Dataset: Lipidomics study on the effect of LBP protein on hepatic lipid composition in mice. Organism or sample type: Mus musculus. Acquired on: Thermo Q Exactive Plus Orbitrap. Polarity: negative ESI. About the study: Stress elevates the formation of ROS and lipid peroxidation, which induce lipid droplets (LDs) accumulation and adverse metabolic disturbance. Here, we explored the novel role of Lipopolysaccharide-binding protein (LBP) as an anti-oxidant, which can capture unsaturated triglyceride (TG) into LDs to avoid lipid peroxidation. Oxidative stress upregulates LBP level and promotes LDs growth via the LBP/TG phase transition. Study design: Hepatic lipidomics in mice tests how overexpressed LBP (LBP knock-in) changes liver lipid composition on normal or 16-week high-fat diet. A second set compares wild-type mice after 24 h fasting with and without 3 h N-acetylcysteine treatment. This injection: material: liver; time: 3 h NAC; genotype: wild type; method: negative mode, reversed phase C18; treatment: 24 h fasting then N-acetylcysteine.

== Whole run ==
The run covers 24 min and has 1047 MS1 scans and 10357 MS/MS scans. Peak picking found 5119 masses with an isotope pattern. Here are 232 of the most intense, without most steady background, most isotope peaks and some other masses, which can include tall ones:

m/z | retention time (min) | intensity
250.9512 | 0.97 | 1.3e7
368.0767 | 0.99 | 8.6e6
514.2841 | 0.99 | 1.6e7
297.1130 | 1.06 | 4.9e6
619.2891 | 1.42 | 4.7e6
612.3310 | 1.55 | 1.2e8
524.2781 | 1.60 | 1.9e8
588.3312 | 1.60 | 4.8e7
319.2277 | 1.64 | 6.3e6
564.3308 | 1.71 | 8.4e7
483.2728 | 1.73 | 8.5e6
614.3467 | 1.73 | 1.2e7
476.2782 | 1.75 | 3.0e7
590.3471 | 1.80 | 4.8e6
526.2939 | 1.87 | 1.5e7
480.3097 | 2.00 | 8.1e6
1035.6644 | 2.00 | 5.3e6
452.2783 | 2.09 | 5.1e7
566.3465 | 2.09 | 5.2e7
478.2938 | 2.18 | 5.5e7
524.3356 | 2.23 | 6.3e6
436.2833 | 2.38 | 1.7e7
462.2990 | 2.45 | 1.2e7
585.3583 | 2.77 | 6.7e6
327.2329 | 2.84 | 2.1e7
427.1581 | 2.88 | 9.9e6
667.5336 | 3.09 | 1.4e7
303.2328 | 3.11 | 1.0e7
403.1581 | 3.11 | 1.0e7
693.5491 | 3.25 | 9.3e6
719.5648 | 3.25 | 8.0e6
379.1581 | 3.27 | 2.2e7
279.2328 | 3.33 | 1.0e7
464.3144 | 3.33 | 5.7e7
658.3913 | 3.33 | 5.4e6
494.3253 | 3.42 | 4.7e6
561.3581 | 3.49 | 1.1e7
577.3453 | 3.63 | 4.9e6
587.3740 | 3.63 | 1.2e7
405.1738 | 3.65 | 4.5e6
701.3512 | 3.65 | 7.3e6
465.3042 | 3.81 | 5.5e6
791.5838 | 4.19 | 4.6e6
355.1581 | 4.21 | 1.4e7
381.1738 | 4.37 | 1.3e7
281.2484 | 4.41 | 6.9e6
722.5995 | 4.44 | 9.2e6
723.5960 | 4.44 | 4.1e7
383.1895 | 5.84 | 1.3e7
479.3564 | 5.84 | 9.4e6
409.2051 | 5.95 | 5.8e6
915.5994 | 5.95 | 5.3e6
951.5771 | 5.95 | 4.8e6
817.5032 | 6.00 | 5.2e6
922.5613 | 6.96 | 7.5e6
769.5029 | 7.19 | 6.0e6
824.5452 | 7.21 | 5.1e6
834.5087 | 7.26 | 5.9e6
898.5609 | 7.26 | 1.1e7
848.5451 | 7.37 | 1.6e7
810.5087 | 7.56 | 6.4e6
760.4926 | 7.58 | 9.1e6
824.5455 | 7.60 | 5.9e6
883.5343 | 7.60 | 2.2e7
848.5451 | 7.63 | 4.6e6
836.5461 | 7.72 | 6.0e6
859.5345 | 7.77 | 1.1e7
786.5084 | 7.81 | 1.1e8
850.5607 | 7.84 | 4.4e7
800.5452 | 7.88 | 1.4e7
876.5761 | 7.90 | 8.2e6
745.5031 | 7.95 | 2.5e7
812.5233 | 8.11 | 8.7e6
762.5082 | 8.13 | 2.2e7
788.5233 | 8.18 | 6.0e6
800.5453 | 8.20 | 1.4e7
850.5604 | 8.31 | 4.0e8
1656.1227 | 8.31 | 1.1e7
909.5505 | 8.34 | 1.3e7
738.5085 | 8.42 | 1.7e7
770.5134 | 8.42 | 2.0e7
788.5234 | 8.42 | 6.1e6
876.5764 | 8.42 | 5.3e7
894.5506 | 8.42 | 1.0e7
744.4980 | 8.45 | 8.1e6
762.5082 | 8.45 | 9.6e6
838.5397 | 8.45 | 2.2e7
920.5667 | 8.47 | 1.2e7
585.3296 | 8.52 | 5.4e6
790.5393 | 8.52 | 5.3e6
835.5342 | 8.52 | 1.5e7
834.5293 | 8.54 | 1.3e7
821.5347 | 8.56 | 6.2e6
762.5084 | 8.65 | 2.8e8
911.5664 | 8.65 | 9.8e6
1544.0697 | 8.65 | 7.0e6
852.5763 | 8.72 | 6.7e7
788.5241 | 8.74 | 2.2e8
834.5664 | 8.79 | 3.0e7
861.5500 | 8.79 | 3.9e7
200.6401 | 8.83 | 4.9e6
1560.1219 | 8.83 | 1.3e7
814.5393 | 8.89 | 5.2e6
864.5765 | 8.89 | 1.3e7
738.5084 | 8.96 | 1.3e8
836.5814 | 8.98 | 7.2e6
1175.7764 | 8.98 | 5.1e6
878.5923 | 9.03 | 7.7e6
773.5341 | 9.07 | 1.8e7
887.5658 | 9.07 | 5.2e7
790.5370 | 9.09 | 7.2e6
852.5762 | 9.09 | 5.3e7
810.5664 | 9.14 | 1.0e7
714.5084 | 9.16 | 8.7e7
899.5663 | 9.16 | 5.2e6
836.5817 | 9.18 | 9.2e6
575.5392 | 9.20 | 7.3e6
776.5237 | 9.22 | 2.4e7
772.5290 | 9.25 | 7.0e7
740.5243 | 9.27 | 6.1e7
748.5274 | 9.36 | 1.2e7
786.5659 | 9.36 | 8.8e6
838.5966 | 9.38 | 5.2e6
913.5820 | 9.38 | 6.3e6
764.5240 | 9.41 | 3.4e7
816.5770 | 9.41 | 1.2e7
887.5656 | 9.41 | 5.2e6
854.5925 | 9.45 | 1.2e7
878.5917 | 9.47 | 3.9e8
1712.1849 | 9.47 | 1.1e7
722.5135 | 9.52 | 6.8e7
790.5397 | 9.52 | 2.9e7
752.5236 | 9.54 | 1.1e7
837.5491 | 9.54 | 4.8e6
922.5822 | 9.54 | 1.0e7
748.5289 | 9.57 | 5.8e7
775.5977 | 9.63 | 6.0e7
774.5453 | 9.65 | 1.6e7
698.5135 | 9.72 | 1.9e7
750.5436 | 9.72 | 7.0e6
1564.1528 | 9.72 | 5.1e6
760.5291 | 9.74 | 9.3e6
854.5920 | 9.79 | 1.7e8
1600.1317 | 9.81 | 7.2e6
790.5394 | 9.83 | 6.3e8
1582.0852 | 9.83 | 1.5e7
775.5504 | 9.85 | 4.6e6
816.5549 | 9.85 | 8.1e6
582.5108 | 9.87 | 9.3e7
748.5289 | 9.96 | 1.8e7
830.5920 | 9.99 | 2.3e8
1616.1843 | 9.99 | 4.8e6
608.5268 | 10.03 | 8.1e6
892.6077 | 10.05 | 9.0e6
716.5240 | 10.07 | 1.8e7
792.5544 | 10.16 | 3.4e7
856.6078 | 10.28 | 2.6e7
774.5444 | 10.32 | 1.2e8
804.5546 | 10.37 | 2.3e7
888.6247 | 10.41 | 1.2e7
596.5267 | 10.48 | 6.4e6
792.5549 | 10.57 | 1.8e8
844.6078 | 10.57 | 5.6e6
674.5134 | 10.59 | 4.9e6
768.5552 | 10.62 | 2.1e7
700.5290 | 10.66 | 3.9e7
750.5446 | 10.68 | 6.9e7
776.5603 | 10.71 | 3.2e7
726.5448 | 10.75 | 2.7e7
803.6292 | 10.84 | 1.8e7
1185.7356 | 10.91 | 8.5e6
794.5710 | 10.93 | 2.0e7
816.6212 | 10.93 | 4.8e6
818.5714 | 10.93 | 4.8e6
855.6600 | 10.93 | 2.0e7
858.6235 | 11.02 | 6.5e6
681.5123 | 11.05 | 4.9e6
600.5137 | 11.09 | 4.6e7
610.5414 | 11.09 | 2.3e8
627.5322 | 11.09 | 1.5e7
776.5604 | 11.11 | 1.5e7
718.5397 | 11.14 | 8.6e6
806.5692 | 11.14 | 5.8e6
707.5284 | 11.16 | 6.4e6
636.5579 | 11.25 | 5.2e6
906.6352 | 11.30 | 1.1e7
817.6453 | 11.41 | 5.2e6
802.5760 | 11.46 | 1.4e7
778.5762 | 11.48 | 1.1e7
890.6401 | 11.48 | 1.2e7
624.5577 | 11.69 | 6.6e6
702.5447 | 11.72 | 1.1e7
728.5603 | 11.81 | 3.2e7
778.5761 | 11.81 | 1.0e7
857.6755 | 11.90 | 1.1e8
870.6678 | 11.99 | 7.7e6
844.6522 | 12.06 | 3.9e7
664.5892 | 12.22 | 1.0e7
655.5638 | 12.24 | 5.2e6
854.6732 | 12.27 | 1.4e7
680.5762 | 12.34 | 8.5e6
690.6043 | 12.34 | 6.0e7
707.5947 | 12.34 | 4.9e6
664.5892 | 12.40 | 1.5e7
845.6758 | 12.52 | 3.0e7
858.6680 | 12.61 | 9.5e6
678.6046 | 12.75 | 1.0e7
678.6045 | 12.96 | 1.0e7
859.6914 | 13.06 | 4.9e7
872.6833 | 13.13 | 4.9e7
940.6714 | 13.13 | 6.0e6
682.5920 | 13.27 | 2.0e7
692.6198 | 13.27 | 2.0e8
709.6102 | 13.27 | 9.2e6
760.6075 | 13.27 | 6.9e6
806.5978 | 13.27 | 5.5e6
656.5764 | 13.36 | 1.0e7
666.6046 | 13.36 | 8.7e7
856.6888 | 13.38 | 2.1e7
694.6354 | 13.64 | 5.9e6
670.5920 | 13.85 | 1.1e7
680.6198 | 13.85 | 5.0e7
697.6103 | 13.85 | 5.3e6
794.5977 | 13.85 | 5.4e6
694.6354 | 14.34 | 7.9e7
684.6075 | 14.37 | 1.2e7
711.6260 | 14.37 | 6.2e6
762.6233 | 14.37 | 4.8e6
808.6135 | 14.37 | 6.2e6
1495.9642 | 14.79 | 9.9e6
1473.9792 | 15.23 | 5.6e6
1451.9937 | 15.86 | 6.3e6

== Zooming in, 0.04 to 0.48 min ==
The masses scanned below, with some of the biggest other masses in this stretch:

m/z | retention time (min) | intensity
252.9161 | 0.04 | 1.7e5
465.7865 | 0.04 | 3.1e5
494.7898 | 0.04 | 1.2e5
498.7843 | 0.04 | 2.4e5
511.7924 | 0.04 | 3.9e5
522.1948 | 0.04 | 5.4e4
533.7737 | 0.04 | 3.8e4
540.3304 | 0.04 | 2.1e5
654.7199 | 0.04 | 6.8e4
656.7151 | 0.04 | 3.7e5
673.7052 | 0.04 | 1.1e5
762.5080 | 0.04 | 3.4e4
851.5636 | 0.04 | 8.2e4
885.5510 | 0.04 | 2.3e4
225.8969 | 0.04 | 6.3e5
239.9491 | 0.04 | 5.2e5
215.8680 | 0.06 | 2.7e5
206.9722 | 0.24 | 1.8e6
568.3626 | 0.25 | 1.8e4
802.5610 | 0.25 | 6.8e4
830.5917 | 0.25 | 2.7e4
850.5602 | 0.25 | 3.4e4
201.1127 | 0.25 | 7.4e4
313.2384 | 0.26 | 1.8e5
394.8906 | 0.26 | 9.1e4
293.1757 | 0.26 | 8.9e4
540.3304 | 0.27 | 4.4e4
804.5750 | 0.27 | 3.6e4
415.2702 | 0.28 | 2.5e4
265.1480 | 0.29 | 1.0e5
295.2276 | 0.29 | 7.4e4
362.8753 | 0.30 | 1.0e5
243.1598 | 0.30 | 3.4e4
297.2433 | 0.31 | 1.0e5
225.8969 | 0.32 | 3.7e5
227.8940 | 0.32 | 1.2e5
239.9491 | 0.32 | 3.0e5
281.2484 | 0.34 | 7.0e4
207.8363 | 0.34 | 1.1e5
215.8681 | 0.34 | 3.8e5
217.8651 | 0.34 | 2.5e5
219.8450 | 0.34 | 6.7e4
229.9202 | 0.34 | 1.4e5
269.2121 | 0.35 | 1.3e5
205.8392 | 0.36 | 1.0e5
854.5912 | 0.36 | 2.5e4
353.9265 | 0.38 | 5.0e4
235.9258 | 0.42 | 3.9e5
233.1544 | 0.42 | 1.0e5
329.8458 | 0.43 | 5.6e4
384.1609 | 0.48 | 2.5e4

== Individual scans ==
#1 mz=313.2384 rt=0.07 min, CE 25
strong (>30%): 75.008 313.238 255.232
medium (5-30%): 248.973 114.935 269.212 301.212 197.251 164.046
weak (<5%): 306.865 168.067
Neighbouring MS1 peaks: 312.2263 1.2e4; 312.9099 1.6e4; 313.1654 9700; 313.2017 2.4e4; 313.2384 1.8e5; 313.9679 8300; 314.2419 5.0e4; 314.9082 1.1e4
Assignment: Likely formula C18H34O4 ([M-H]-, ion C18H33O4-).

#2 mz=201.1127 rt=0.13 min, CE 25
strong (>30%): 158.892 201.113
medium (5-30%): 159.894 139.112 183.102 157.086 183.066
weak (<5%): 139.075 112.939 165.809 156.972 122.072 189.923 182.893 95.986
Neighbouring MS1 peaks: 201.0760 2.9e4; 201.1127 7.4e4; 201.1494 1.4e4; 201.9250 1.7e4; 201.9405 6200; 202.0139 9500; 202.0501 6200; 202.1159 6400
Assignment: Likely formula C10H18O4 ([M-H]-, ion C10H17O4-).

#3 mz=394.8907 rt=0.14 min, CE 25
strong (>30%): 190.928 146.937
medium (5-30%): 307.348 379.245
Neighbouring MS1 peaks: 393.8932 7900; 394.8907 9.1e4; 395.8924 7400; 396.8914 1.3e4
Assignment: Reads as inorganic or metal-containing ion.

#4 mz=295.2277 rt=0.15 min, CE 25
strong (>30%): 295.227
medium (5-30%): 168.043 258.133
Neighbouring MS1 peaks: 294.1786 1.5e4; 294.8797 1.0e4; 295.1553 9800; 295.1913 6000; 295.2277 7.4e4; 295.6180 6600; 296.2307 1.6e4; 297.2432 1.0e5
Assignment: Tentative composition C18H31O3-. A better scan would help confirm this.

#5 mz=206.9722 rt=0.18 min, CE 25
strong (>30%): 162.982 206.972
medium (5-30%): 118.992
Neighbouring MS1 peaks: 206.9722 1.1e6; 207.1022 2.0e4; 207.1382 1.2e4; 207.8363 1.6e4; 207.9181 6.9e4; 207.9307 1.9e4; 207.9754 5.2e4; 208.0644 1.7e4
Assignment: Tentative composition C4F5O4-.
Assigned peaks: 118.992 C2F5- (C2O4 lost); 162.982 C3F5O2- (CO2 lost); 206.972 C4F5O4- precursor
Candidates for C4HF5O4 [M-H]-, with the chance of each: 6% 2,2,3,3-tetrafluoro-4-fluorooxy-4-oxobutanoic acid, O=C(O)C(F)(F)C(F)(F)C(=O)OF; 5% O=C(O)OC(=O)C(F)(F)C(F)(F)F (in silico); 89% none of these

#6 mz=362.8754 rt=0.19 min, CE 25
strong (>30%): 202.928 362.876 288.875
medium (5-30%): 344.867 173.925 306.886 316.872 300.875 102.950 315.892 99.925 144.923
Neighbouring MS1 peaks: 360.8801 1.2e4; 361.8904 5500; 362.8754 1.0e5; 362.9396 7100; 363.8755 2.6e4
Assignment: Reads as inorganic or metal-containing ion.

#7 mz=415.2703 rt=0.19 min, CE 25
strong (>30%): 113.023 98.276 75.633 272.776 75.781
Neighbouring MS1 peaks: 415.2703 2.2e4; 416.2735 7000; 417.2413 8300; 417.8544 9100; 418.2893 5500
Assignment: Tentative composition C22H39O7-. A better scan would help confirm this. Much of the strong signal is not assigned to this ion.

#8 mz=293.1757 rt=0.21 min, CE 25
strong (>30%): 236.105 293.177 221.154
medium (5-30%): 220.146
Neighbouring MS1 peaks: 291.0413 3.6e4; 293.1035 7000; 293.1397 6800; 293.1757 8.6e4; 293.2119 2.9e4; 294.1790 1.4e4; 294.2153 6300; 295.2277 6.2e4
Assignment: Likely formula C17H26O4 ([M-H]-, ion C17H25O4-).
Assigned peaks: 220.146 C14H20O2-•; 221.154 C14H21O2- (C3H4O2 lost); 236.105 C13H16O4-•; 293.177 C17H25O4- precursor
Candidates for C17H26O4 [M-H]-, with the chance of each: 37% CC(C)(C)C1=CC(O)(CCC(=O)O)C=C(C(C)(C)C)C1=O; 4% CCOC(=O)C1=CC(O)(C(C)(C)C)C(=O)C(C(C)(C)C)=C1; 4% (3,5-ditert-butyl-4-hydroxyphenyl) 3-hydroxypropanoate, CC(C)(C)c1cc(OC(=O)CCO)cc(C(C)(C)C)c1O; 55% none of these

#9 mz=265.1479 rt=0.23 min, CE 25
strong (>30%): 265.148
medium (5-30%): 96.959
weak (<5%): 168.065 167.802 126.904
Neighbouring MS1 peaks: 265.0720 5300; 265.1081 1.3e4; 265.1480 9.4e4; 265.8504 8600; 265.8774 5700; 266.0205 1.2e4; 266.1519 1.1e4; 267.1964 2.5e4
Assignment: Reads as inorganic or metal-containing ion. A better scan would help confirm this.

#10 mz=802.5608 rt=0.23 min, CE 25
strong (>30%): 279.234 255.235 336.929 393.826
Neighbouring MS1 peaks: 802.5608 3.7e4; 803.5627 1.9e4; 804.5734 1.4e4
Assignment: [M+HCOO]- of PC 34:2, C42H80NO8P.

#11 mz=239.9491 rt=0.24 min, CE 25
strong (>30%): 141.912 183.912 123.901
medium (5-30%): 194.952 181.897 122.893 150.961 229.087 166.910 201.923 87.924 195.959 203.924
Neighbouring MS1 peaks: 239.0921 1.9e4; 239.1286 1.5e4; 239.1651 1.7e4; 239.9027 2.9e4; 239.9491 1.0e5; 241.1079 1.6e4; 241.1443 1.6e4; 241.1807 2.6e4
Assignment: Reads as inorganic or metal-containing ion.

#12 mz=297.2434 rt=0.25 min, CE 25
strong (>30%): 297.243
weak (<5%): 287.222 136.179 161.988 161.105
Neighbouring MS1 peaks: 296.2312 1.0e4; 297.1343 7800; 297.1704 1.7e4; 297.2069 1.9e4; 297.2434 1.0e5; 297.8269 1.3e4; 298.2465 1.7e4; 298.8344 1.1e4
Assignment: Tentative composition C18H33O3-.

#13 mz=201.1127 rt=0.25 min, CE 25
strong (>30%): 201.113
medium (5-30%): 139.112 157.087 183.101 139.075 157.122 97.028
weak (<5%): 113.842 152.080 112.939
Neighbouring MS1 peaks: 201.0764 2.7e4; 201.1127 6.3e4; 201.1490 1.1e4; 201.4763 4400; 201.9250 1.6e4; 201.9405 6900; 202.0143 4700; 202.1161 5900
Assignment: [M-H]- of C10H18O4; a weak lead is Sebacic acid, O=C(O)CCCCCCCCC(=O)O or something close to it. A better scan would help confirm this.
Assigned peaks: 139.075 C8H11O2- (C2H6O2 lost); 139.112 C9H15O- (CH2O3 lost); 157.087 C8H13O3- (C2H4O lost); 157.122 C9H17O2- (CO2 lost); 201.113 C10H17O4- precursor
Candidates for C10H18O4 [M-H]-, with the chance of each: 41% Sebacic acid, O=C(O)CCCCCCCCC(=O)O; 59% none of these

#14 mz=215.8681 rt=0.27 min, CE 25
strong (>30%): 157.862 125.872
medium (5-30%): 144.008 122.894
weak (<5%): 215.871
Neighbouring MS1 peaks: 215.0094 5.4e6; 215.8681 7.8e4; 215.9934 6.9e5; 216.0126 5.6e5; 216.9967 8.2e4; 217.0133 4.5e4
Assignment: Reads as inorganic or metal-containing ion. A better scan would help confirm this. The spectrum may be mixed.

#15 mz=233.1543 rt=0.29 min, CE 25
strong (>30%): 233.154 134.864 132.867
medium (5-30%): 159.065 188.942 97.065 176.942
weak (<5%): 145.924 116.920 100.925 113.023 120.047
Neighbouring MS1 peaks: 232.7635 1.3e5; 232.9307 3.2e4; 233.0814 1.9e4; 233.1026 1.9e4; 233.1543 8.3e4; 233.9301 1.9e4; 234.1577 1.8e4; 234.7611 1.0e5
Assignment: Reads as inorganic or metal-containing ion. The spectrum may be mixed.

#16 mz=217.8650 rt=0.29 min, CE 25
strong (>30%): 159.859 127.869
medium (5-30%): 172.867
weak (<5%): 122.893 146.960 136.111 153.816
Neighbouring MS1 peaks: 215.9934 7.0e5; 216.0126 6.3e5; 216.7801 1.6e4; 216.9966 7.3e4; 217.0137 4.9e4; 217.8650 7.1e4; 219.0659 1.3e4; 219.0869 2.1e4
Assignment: Reads as inorganic or metal-containing ion.

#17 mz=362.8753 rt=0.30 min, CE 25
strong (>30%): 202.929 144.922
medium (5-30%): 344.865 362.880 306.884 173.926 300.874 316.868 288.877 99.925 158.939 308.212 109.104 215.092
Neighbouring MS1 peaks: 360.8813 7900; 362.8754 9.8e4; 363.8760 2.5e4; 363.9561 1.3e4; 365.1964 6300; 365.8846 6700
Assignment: Reads as inorganic or metal-containing ion.

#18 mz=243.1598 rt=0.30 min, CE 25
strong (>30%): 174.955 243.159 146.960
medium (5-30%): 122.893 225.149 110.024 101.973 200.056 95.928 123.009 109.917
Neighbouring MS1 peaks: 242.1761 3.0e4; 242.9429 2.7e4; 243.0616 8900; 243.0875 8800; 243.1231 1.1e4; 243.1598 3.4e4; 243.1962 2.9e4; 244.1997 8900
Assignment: Tentative composition C13H23O4-. The spectrum may be mixed.

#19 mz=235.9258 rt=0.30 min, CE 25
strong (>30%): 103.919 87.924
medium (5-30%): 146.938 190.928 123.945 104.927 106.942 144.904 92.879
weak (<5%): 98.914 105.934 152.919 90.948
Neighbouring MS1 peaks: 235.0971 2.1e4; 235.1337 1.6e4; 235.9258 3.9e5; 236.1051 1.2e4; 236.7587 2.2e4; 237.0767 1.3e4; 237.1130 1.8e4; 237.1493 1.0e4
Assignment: Reads as inorganic or metal-containing ion.

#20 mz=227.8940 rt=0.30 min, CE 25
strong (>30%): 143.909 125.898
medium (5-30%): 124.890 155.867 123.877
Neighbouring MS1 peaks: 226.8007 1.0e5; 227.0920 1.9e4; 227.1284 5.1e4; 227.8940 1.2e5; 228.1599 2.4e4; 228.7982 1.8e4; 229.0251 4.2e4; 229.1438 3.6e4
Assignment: Reads as inorganic or metal-containing ion.

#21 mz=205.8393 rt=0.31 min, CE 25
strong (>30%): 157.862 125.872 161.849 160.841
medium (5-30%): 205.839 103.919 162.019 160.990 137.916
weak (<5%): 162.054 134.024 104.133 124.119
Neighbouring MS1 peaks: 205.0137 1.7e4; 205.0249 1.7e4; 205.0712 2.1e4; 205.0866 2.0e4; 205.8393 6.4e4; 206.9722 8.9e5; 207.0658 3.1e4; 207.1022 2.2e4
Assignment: Reads as inorganic or metal-containing ion.

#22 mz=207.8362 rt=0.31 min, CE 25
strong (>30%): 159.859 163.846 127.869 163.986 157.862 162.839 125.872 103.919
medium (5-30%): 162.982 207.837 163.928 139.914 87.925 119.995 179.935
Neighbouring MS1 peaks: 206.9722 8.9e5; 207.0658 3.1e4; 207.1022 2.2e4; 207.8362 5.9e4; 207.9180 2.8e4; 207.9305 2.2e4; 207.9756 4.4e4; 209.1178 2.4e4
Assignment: Reads as inorganic or metal-containing ion. The spectrum may be mixed.

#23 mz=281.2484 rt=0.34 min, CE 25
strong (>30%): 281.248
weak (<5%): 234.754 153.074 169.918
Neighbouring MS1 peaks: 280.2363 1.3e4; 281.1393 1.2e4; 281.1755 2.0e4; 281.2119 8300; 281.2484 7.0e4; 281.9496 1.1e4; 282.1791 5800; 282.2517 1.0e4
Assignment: Tentative composition C18H33O2-.

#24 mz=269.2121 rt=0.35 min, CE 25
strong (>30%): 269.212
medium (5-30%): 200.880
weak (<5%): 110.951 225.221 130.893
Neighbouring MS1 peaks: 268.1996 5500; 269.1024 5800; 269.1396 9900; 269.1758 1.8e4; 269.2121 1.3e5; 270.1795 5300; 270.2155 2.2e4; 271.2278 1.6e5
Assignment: The ion is C16H29O3-. A better scan would help confirm this.

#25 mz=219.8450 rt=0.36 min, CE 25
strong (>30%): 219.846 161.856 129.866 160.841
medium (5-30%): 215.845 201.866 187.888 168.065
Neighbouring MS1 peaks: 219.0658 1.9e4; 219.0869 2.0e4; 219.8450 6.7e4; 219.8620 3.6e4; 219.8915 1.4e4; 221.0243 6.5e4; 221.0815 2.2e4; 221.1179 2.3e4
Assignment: Reads as inorganic or metal-containing ion. The spectrum may be mixed.

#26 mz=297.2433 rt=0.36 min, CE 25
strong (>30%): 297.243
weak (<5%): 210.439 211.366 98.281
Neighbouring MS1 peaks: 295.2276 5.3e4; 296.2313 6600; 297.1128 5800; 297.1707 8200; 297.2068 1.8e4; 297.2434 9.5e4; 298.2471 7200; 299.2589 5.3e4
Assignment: Tentative composition C18H33O3-. A better scan would help confirm this.

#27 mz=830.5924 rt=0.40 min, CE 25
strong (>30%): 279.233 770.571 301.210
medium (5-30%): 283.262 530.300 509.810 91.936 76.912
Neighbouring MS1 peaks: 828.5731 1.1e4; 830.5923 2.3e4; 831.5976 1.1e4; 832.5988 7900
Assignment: Likely formula C44H84NO8P ([M+HCOO]-, ion C45H85NO10P-).
Assigned peaks: 279.233 C18H31O2-; 530.300 C27H47O8P-•; 770.571 C43H81NO8P- (C2H4O2 lost)

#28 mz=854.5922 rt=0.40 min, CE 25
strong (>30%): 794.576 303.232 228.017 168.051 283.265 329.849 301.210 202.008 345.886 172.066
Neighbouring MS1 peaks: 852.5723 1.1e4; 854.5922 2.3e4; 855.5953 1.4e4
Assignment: Tentative composition C47H85NO10P-.

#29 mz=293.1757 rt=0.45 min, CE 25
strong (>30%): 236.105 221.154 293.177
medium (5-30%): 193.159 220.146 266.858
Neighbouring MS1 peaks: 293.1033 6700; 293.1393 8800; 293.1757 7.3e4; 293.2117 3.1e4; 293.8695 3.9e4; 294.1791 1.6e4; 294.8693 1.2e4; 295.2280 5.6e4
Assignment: Likely formula C17H26O4 ([M-H]-, ion C17H25O4-).
Assigned peaks: 193.159 C13H21O-; 220.146 C14H20O2-•; 221.154 C14H21O2- (C3H4O2 lost); 236.105 C13H16O4-•; 293.177 C17H25O4- precursor
Candidates for C17H26O4 [M-H]-, with the chance of each: 36% CC(C)(C)C1=CC(O)(CCC(=O)O)C=C(C(C)(C)C)C1=O; 4% CCOC(=O)C1=CC(O)(C(C)(C)C)C(=O)C(C(C)(C)C)=C1; 4% (3,5-ditert-butyl-4-hydroxyphenyl) 3-hydroxypropanoate, CC(C)(C)c1cc(OC(=O)CCO)cc(C(C)(C)C)c1O; 56% none of these

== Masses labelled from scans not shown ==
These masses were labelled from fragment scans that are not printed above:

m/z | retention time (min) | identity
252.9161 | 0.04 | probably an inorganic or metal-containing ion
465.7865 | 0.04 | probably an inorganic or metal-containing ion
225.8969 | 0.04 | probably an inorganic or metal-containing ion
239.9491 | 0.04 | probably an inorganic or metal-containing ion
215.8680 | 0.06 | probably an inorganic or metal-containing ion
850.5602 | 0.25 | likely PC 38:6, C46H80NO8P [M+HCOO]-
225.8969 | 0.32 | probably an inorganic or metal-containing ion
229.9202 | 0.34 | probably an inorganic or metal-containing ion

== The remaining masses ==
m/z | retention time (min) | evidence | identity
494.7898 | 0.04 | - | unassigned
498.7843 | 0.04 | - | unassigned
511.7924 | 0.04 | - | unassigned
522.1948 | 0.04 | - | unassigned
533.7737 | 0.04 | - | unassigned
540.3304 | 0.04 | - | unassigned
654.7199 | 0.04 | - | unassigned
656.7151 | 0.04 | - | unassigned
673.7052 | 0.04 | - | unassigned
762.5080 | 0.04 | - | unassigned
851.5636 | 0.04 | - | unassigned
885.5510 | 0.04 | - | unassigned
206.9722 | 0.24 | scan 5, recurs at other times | tentatively C4F5O4- (perhaps background, or a peak's tail)
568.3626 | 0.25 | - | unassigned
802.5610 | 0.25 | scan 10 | likely PC 34:2, C42H80NO8P [M+HCOO]-
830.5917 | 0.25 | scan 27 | probably C44H84NO8P [M+HCOO]-
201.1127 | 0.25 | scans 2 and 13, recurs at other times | tentatively Sebacic acid or an isomer, C10H18O4 [M-H]- (perhaps background, or a peak's tail)
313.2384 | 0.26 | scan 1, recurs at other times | probably C18H34O4 [M-H]- (perhaps background, or a peak's tail)
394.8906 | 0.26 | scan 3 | probably an inorganic or metal-containing ion
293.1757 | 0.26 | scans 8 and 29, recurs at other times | probably C17H26O4 [M-H]- (perhaps background, or a peak's tail)
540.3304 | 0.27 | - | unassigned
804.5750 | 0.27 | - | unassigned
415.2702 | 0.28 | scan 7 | tentatively C22H39O7- (the spectrum may be mixed)
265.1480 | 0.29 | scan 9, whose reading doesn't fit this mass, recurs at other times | unassigned (perhaps background, or a peak's tail)
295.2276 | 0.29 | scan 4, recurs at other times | tentatively C18H31O3- (perhaps background, or a peak's tail)
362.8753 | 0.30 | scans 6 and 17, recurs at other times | probably an inorganic or metal-containing ion (perhaps background, or a peak's tail)
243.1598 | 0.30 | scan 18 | tentatively C13H23O4- (the spectrum may be mixed)
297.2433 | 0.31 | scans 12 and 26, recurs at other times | tentatively C18H33O3- (perhaps background, or a peak's tail)
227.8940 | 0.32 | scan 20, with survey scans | probably an isotope peak of 225.8969
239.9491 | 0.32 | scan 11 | probably an inorganic or metal-containing ion
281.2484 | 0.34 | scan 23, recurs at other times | tentatively C18H33O2- (perhaps background, or a peak's tail)
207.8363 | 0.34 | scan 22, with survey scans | probably an isotope peak of 205.8392
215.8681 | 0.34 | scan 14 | probably an inorganic or metal-containing ion
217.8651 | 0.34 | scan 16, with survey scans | probably an isotope peak of 215.8681
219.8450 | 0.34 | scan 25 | probably an inorganic or metal-containing ion
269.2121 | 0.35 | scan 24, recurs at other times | probably C16H29O3- (perhaps background, or a peak's tail)
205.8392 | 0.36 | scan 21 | probably an inorganic or metal-containing ion
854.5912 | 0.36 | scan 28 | tentatively C47H85NO10P-
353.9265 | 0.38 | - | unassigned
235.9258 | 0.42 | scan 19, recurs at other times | probably an inorganic or metal-containing ion (perhaps background, or a peak's tail)
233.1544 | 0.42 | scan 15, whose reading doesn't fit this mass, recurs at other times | unassigned (perhaps background, or a peak's tail)
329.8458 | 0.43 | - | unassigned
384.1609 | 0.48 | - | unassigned